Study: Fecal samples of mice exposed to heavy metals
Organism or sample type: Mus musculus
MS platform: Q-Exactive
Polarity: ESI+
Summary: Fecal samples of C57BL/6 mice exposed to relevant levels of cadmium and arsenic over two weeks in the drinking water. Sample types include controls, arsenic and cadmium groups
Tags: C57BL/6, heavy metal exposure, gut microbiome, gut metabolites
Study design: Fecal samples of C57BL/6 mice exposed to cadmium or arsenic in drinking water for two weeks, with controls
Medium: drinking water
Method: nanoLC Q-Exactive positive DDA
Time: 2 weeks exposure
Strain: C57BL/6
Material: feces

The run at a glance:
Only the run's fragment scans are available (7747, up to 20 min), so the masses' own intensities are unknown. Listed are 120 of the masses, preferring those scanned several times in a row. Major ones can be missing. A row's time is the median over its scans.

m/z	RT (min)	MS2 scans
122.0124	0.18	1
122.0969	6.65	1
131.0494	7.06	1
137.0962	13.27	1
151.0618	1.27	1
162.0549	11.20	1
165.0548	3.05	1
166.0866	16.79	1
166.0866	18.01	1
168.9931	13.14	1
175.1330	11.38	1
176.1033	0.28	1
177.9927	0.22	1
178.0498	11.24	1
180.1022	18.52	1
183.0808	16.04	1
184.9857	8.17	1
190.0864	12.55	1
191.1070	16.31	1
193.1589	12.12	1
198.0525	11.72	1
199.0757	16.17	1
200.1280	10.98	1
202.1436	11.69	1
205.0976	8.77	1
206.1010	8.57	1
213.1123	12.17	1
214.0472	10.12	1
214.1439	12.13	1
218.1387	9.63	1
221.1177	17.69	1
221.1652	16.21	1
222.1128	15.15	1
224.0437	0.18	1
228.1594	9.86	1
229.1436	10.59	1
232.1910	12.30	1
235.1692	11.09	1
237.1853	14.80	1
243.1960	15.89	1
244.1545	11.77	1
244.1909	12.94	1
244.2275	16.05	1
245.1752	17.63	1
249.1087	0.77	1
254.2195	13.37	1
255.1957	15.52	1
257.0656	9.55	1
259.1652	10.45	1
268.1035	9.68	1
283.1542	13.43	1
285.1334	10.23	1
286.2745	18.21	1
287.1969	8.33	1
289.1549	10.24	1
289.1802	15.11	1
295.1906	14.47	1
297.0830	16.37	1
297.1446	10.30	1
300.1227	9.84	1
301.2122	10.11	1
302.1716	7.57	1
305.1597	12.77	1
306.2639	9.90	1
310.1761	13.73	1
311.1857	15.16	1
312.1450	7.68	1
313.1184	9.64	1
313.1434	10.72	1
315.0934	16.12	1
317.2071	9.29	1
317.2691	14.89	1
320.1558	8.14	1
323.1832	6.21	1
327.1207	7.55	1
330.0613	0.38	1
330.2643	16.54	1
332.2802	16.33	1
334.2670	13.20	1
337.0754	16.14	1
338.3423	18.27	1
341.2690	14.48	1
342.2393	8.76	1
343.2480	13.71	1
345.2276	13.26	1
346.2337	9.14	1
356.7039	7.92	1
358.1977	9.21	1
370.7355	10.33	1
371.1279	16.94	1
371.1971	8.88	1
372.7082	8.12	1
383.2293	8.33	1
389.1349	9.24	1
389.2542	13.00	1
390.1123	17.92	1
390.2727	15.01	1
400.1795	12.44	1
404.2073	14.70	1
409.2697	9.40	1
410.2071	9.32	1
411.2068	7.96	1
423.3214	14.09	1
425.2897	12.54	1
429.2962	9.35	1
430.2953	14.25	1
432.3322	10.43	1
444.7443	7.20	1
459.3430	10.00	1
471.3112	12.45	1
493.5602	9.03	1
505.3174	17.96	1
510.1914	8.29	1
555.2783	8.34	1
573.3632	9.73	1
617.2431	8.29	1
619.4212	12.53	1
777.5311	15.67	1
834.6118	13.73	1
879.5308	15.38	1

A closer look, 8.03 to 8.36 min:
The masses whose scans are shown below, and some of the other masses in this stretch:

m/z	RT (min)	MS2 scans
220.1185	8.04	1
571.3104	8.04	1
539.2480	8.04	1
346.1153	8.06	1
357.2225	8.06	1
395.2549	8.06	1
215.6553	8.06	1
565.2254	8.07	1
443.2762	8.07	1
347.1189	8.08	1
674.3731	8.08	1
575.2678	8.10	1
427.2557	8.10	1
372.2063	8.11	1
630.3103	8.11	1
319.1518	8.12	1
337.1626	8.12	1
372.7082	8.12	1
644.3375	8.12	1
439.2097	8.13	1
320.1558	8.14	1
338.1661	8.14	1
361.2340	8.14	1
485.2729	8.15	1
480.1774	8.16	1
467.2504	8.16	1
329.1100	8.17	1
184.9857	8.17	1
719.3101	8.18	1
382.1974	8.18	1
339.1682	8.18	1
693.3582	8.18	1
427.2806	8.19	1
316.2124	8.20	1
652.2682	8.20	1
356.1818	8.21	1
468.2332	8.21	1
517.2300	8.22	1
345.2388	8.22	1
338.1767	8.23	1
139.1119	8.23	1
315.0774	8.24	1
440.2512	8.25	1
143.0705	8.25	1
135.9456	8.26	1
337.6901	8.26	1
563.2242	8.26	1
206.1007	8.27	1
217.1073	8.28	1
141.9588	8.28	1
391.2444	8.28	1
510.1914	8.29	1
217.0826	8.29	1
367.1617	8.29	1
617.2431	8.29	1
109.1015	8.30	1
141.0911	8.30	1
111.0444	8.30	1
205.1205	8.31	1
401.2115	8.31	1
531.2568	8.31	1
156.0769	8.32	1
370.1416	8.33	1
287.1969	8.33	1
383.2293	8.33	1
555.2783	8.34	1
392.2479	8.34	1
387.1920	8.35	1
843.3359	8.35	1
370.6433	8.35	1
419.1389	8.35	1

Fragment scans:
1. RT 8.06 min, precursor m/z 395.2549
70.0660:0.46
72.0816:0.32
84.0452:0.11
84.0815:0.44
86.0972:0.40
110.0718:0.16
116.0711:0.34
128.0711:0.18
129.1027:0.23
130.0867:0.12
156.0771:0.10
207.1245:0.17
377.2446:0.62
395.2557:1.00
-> Best ion formula, uncertain: C21H35N2O5+.
Assigned peaks:
  395.2557 = C21H35N2O5+ (precursor)
  377.2446 = C21H33N2O4+ loss of H2O
  207.1245 = C9H19O5+
  130.0867 = C6H12NO2+
  129.1027 = C6H13N2O+
  128.0711 = C6H10NO2+
  116.0711 = C5H10NO2+
  86.0972 = C5H12N+
  84.0815 = C5H10N+
  84.0452 = C4H6NO+
  72.0816 = C4H10N+
  70.0660 = C4H8N+

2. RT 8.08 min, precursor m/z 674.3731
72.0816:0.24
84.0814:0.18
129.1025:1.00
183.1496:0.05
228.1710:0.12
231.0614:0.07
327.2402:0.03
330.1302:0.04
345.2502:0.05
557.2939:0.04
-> Low-mass fragments fit 84.0814 C5H10N+, 72.0816 C4H10N+. Possible markers: 84.0814 (lysine or pipecolate immonium). No confident formula. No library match.

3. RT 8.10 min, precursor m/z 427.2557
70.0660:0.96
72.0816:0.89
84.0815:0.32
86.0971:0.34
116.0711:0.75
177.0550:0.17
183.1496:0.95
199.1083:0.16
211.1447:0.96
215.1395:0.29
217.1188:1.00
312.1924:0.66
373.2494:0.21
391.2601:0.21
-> Likely formula C20H34N4O6 ([M+H]+, ion C20H35N4O6+).
Assigned peaks:
  312.1924 = C15H26N3O4+
  217.1188 = C9H17N2O4+
  215.1395 = C10H19N2O3+
  211.1447 = C11H19N2O2+
  199.1083 = C9H15N2O3+
  183.1496 = C10H19N2O+
  177.0550 = C10H9O3+
  116.0711 = C5H10NO2+
  86.0971 = C5H12N+
  84.0815 = C5H10N+
  72.0816 = C4H10N+
  70.0660 = C4H8N+

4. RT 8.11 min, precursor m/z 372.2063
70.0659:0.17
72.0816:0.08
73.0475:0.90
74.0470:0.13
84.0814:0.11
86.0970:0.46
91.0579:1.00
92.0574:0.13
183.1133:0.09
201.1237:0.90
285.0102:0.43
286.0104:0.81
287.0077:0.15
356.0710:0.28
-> Reads as metal adduct ion.

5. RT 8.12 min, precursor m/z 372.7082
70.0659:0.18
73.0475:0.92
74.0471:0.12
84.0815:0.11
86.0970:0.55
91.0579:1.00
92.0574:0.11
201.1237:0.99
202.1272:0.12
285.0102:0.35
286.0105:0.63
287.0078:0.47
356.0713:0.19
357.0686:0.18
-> Low-mass fragments fit 86.0970 C5H12N+, 84.0815 C5H10N+, 70.0659 C4H8N+. Possible markers: 86.0970 (leucine or isoleucine immonium), 70.0659 (proline immonium). No confident formula. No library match.

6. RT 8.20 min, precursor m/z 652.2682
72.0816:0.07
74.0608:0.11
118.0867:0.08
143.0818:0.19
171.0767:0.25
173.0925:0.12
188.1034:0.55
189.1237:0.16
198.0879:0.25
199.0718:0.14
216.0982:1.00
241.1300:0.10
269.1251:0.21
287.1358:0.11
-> Low-mass fragments fit 173.0925 C7H13N2O3+, 171.0767 C7H11N2O3+, 143.0818 C6H11N2O2+, 118.0867 C5H12NO2+, 74.0608 C3H8NO+, 72.0816 C4H10N+. Ranked ion formulas (unconfirmed): C25H42N5O15+, score 0.12. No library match.

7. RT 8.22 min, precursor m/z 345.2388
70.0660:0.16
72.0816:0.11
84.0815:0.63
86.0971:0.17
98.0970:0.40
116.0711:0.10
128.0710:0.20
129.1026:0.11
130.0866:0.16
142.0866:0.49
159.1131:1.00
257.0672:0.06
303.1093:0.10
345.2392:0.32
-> Likely formula C17H32N2O5 ([M+H]+, ion C17H33N2O5+). A better scan would help confirm this.
Assigned peaks:
  345.2392 = C17H33N2O5+ (precursor)
  159.1131 = C7H15N2O2+
  142.0866 = C7H12NO2+
  130.0866 = C6H12NO2+
  129.1026 = C6H13N2O+
  128.0710 = C6H10NO2+
  116.0711 = C5H10NO2+
  98.0970 = C6H12N+
  86.0971 = C5H12N+
  84.0815 = C5H10N+
  72.0816 = C4H10N+
  70.0660 = C4H8N+

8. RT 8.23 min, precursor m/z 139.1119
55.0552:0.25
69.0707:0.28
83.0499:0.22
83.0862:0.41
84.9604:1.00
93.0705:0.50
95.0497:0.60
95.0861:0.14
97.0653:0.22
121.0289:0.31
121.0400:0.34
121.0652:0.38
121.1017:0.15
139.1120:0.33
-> Composition C9H15O+; not identified further.
Assigned peaks:
  139.1120 = C9H15O+ (precursor)
  121.1017 = C9H13+ loss of H2O
  97.0653 = C6H9O+ loss of C3H6
  95.0861 = C7H11+ loss of C2H4O
  95.0497 = C6H7O+ loss of C3H8
  93.0705 = C7H9+ loss of C2H6O
  83.0862 = C6H11+ loss of C3H4O
  83.0499 = C5H7O+ loss of C4H8
  69.0707 = C5H9+ loss of C4H6O
  55.0552 = C4H7+ loss of C5H8O

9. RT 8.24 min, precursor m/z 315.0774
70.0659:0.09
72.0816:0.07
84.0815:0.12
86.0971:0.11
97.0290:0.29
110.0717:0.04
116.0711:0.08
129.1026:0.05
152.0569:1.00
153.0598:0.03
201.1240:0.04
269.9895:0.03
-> Low-mass fragments fit 116.0711 C5H10NO2+, 97.0290 C5H5O2+, 86.0971 C5H12N+, 84.0815 C5H10N+, 72.0816 C4H10N+, 70.0659 C4H8N+. No confident formula. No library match.

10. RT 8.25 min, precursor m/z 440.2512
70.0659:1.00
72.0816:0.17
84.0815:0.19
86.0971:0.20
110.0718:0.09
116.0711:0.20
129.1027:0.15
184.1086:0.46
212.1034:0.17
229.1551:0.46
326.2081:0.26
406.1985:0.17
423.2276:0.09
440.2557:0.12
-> Likely formula C20H33N5O6 ([M+H]+, ion C20H34N5O6+).
Assigned peaks:
  440.2557 = C20H34N5O6+ (precursor)
  423.2276 = C20H31N4O6+ loss of NH3
  326.2081 = C16H28N3O4+
  229.1551 = C11H21N2O3+
  212.1034 = C9H14N3O3+
  184.1086 = C8H14N3O2+
  129.1027 = C6H13N2O+
  116.0711 = C5H10NO2+
  110.0718 = C5H8N3+
  86.0971 = C5H12N+
  84.0815 = C5H10N+
  72.0816 = C4H10N+
  70.0659 = C4H8N+

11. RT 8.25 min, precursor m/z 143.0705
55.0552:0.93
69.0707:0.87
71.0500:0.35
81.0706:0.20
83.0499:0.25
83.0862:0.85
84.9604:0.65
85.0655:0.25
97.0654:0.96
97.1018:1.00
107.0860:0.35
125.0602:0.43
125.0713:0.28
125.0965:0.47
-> Likely formula C7H10O3 ([M+H]+, ion C7H11O3+).
Assigned peaks:
  125.0602 = C7H9O2+ loss of H2O
  97.0654 = C6H9O+ loss of CH2O2
  85.0655 = C5H9O+ loss of C2H2O2
  83.0499 = C5H7O+ loss of C2H4O2
  81.0706 = C6H9+ loss of CH2O3
  71.0500 = C4H7O+ loss of C3H4O2
  69.0707 = C5H9+ loss of C2H2O3
  55.0552 = C4H7+ loss of C3H4O3

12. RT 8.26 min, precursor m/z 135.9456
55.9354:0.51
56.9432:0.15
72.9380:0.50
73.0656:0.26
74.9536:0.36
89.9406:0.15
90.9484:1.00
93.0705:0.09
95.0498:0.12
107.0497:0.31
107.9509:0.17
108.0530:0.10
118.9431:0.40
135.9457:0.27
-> Reads as inorganic or metal-containing ion.

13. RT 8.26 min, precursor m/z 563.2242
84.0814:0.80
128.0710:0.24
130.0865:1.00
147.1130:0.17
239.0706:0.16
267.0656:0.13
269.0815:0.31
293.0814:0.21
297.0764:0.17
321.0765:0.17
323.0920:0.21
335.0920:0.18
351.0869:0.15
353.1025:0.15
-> Likely formula C27H34N2O11 ([M+H]+, ion C27H35N2O11+).
Assigned peaks:
  353.1025 = C20H17O6+
  323.0920 = C19H15O5+
  297.0764 = C17H13O5+
  293.0814 = C18H13O4+
  269.0815 = C16H13O4+
  267.0656 = C16H11O4+
  239.0706 = C15H11O3+
  147.1130 = C6H15N2O2+
  130.0865 = C6H12NO2+
  128.0710 = C6H10NO2+
  84.0814 = C5H10N+

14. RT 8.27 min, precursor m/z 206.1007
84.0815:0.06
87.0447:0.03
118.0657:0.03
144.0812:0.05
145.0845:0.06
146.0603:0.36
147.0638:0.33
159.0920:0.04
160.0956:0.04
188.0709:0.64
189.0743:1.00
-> Composition C11H13N2O2+; not identified further. What was isolated is the M+1 isotope of that ion.

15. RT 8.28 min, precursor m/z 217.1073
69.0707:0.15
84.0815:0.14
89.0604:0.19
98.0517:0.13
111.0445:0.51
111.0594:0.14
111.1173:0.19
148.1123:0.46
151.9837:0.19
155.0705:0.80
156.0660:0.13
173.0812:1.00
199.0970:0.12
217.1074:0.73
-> Losses from the precursor: H2O to 199.0970. Low-mass fragments fit 148.1123 C10H14N+, 111.1173 C8H15+, 111.0445 C6H7O2+, 89.0604 C4H9O2+, 84.0815 C5H10N+, 69.0707 C5H9+. Possible markers: 89.0604 (polyethylene glycol unit). No confident formula. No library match.

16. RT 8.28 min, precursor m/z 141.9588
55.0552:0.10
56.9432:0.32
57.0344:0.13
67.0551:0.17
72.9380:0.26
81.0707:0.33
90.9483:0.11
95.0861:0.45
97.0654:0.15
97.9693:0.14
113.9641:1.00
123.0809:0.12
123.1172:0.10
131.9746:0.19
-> Probably not a sample metabolite as such: iron adduct ion, FeC3H4NO2+.

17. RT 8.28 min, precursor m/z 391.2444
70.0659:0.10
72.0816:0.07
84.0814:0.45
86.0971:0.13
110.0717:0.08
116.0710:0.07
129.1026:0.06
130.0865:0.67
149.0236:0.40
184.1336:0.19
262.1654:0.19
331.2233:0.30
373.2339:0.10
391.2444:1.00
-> Likely formula C18H34N2O7 ([M+H]+, ion C18H35N2O7+). Likely class: Carboxylic acids and derivatives.
Assigned peaks:
  391.2444 = C18H35N2O7+ (precursor)
  373.2339 = C18H33N2O6+ loss of H2O
  331.2233 = C16H31N2O5+ loss of C2H4O2
  262.1654 = C12H24NO5+
  184.1336 = C10H18NO2+
  149.0236 = C8H5O3+
  130.0865 = C6H12NO2+
  129.1026 = C6H13N2O+
  116.0710 = C5H10NO2+
  86.0971 = C5H12N+
  84.0814 = C5H10N+
  72.0816 = C4H10N+
  70.0659 = C4H8N+

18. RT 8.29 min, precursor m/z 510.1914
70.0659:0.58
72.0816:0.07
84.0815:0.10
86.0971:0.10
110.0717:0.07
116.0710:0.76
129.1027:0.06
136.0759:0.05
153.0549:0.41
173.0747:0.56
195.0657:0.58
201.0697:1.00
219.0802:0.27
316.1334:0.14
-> Low-mass fragments fit 116.0710 C5H10NO2+, 110.0717 C5H8N3+, 86.0971 C5H12N+, 84.0815 C5H10N+, 72.0816 C4H10N+, 70.0659 C4H8N+. Possible markers: 70.0659 (proline immonium). Ranked ion formulas (unconfirmed): C23H32N3O8S+, score 0.11. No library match.

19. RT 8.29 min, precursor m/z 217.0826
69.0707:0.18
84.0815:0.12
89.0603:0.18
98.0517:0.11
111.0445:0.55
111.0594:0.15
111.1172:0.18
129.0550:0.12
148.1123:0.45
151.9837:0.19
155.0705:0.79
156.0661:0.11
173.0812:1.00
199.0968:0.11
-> Best ion formula, uncertain: C8H13N2O5+. The call may need more than this one scan.

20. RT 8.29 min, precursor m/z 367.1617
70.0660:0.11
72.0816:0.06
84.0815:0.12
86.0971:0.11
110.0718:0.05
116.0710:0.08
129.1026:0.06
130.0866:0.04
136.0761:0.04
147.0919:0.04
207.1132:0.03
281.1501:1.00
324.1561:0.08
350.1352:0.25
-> Best ion formula, uncertain: C16H23N4O6+.
Assigned peaks:
  350.1352 = C16H20N3O6+ loss of NH3
  324.1561 = C15H22N3O5+ loss of HNCO
  281.1501 = C14H21N2O4+ loss of C2H2N2O2
  147.0919 = C9H11N2+
  129.1026 = C6H13N2O+
  116.0710 = C5H10NO2+
  110.0718 = C5H8N3+
  86.0971 = C5H12N+
  84.0815 = C5H10N+
  72.0816 = C4H10N+
  70.0660 = C4H8N+

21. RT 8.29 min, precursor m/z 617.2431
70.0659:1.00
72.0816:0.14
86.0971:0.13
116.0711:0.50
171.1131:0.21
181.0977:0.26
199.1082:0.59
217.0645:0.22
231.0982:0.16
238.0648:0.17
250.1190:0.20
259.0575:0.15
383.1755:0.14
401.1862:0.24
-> Low-mass fragments fit 116.0711 C5H10NO2+, 86.0971 C5H12N+, 72.0816 C4H10N+, 70.0659 C4H8N+. Possible markers: 70.0659 (proline immonium). No confident formula. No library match.

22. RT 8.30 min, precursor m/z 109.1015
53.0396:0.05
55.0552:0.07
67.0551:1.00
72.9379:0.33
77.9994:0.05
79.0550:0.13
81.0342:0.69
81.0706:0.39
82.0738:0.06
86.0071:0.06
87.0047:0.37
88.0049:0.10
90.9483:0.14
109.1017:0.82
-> Composition C8H13+; not identified further. May be an in-source fragment.

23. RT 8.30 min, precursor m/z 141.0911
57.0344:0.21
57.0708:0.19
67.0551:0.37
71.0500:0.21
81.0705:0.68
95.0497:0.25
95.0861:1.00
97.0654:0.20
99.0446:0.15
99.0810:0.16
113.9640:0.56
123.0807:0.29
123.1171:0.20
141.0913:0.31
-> Likely formula C8H12O2 ([M+H]+, ion C8H13O2+).
Assigned peaks:
  141.0913 = C8H13O2+ (precursor)
  123.0807 = C8H11O+ loss of H2O
  99.0810 = C6H11O+ loss of C2H2O
  99.0446 = C5H7O2+ loss of C3H6
  97.0654 = C6H9O+ loss of C2H4O
  95.0861 = C7H11+ loss of CH2O2
  95.0497 = C6H7O+ loss of C2H6O
  81.0705 = C6H9+ loss of C2H4O2
  71.0500 = C4H7O+ loss of C4H6O
  67.0551 = C5H7+ loss of C3H6O2
  57.0708 = C4H9+ loss of C4H4O2
  57.0344 = C3H5O+ loss of C5H8O

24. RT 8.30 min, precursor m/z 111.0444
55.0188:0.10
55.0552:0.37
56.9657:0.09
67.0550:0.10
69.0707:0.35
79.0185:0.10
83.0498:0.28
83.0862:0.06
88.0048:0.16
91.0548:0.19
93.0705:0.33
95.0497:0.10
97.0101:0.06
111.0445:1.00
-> Likely formula C6H6O2 ([M+H]+, ion C6H7O2+).

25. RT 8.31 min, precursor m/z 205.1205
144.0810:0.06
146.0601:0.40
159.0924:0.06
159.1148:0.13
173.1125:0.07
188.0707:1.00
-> Losses from the precursor: CH2O2 to 159.1148. Low-mass fragments fit 159.0924 C10H11N2+, 144.0810 C10H10N+. No confident formula. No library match.

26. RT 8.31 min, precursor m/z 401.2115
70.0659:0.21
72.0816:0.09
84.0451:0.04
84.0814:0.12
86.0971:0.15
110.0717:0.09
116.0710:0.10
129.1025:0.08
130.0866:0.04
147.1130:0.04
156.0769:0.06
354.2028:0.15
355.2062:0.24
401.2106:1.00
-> Losses from the precursor: CH2O2 to 355.2062. Low-mass fragments fit 156.0769 C6H10N3O2+, 147.1130 C6H15N2O2+, 116.0710 C5H10NO2+, 110.0717 C5H8N3+, 86.0971 C5H12N+, 84.0814 C5H10N+, 84.0451 C4H6NO+, 72.0816 C4H10N+, 70.0659 C4H8N+. Possible markers: 110.0717 (histidine immonium), 84.0814 (lysine or pipecolate immonium), 84.0451 (glutamate or glutamine fragment). No confident formula. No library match.

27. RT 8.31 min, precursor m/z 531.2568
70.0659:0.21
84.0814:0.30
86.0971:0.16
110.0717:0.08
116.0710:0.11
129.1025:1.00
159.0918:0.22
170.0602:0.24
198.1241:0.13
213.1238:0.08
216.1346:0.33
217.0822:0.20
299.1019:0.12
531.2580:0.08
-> Best ion formula, uncertain: C25H35N6O7+.
Assigned peaks:
  531.2580 = C25H35N6O7+ (precursor)
  217.0822 = C8H13N2O5+
  216.1346 = C9H18N3O3+
  213.1238 = C10H17N2O3+
  198.1241 = C9H16N3O2+
  170.0602 = C11H8NO+
  159.0918 = C10H11N2+
  129.1025 = C6H13N2O+
  116.0710 = C5H10NO2+
  110.0717 = C5H8N3+
  86.0971 = C5H12N+
  84.0814 = C5H10N+
  70.0659 = C4H8N+
Structure candidates for C25H34N6O7 [M+H]+, most likely first:
  NCCCCC1NC(=O)C(CO)NC(=O)C(CCC(=O)O)NC(=O)C(Cc2c[nH]c3ccccc23)NC1=O (in silico) 0.13
  none of these 0.87

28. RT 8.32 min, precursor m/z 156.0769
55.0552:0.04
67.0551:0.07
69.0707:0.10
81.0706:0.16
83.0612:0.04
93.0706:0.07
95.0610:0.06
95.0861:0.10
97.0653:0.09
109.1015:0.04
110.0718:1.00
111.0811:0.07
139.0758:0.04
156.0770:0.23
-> Tentatively histidine, NC(Cc1c[nH]cn1)C(=O)O or a related isomer (C6H9N3O2, [M+H]+).
Assigned peaks:
  156.0770 = C6H10N3O2+ (precursor)
  110.0718 = C5H8N3+ loss of CH2O2
  95.0610 = C5H7N2+ loss of CH3NO2
  83.0612 = C4H7N2+ loss of C2H3NO2
  69.0707 = C5H9+ loss of CHN3O2
  67.0551 = C5H7+ loss of CH3N3O2
  55.0552 = C4H7+
Structure candidates for C6H9N3O2 [M+H]+, most likely first:
  histidine, NC(Cc1c[nH]cn1)C(=O)O 0.24
  none of these 0.76

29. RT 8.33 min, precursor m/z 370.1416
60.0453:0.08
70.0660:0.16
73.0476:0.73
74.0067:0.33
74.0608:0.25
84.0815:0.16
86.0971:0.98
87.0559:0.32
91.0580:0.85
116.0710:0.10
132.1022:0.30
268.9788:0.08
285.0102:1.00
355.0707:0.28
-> Low-mass fragments fit 116.0710 C5H10NO2+, 87.0559 C3H7N2O+, 86.0971 C5H12N+, 84.0815 C5H10N+, 74.0608 C3H8NO+, 70.0660 C4H8N+, 60.0453 C2H6NO+. Possible markers: 86.0971 (leucine or isoleucine immonium), 84.0815 (lysine or pipecolate immonium), 70.0660 (proline immonium). No confident formula. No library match.

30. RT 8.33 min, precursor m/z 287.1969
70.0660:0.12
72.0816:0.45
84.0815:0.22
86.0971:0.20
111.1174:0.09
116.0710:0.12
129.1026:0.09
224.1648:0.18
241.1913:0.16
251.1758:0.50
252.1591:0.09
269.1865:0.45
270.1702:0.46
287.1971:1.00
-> A weak lead: FA 10:2;O3 amide of putrescine, C14H26N2O4, [M+H]+.
Assigned peaks:
  287.1971 = C14H27N2O4+ (precursor)
  270.1702 = C14H24NO4+ loss of NH3
  269.1865 = C14H25N2O3+ loss of H2O
  251.1758 = C14H23N2O2+ loss of 2 H2O
  241.1913 = C13H25N2O2+ loss of CH2O2
  224.1648 = C13H22NO2+ loss of CH5NO2
  129.1026 = C6H13N2O+
  116.0710 = C5H10NO2+
  111.1174 = C8H15+
  86.0971 = C5H12N+
  84.0815 = C5H10N+
  72.0816 = C4H10N+
  70.0660 = C4H8N+

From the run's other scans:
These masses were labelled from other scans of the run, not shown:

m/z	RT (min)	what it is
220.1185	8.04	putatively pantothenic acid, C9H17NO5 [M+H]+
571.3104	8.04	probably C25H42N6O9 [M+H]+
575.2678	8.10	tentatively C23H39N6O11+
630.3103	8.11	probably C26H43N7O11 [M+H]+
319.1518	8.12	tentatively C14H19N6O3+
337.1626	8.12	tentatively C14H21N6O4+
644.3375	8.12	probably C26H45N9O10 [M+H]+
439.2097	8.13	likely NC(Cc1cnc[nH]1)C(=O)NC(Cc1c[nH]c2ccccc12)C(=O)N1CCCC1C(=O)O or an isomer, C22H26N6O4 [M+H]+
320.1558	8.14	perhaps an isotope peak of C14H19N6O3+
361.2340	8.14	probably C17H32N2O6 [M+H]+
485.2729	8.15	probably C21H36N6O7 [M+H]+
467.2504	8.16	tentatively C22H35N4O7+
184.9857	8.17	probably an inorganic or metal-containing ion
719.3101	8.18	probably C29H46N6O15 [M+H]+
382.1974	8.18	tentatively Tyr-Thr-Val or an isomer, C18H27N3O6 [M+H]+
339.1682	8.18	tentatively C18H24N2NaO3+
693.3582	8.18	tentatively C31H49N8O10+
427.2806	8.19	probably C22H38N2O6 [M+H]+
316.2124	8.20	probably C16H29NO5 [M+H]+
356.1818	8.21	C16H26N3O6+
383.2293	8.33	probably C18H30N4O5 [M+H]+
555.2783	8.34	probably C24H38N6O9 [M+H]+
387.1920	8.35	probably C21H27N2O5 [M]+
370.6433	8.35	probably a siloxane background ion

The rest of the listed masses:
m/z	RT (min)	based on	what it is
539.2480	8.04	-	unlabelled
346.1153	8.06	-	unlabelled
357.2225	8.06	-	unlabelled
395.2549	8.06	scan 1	tentatively C21H35N2O5+
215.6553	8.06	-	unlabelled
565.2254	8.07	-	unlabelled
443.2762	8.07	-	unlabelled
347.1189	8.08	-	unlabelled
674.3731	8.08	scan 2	unlabelled
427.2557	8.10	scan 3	probably C20H34N4O6 [M+H]+
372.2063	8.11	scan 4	probably a metal adduct ion
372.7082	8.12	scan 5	unlabelled
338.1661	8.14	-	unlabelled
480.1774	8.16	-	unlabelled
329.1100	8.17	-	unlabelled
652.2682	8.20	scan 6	unlabelled
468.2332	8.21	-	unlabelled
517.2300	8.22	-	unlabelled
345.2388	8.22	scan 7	probably C17H32N2O5 [M+H]+
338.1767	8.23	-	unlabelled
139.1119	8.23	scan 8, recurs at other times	C9H15O+ (perhaps background, or a peak's tail)
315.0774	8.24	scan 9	unlabelled
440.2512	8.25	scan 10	probably C20H33N5O6 [M+H]+
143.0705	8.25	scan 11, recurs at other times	probably C7H10O3 [M+H]+ (perhaps background, or a peak's tail)
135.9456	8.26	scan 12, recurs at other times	probably an inorganic or metal-containing ion (perhaps background, or a peak's tail)
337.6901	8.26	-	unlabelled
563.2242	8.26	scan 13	probably C27H34N2O11 [M+H]+
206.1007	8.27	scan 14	perhaps an isotope peak of C11H13N2O2+
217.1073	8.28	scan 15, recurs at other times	unlabelled (perhaps background, or a peak's tail)
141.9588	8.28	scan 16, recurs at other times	probably an iron adduct ion (perhaps background, or a peak's tail)
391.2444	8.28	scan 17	probably C18H34N2O7 [M+H]+
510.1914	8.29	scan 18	unlabelled
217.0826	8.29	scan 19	tentatively C8H13N2O5+
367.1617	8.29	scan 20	tentatively C16H23N4O6+
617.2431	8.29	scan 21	unlabelled
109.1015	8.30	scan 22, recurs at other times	probably C8H13+ (perhaps background, or a peak's tail)
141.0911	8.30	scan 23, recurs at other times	probably C8H12O2 [M+H]+ (perhaps background, or a peak's tail)
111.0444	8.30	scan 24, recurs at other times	probably C6H6O2 [M+H]+ (perhaps background, or a peak's tail)
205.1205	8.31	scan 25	unlabelled
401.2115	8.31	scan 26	unlabelled
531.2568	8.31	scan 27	tentatively C25H35N6O7+
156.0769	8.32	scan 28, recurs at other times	tentatively histidine or an isomer, C6H9N3O2 [M+H]+ (perhaps background, or a peak's tail)
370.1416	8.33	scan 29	unlabelled
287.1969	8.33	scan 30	tentatively FA 10:2;O3 amide of putrescine, C14H26N2O4 [M+H]+
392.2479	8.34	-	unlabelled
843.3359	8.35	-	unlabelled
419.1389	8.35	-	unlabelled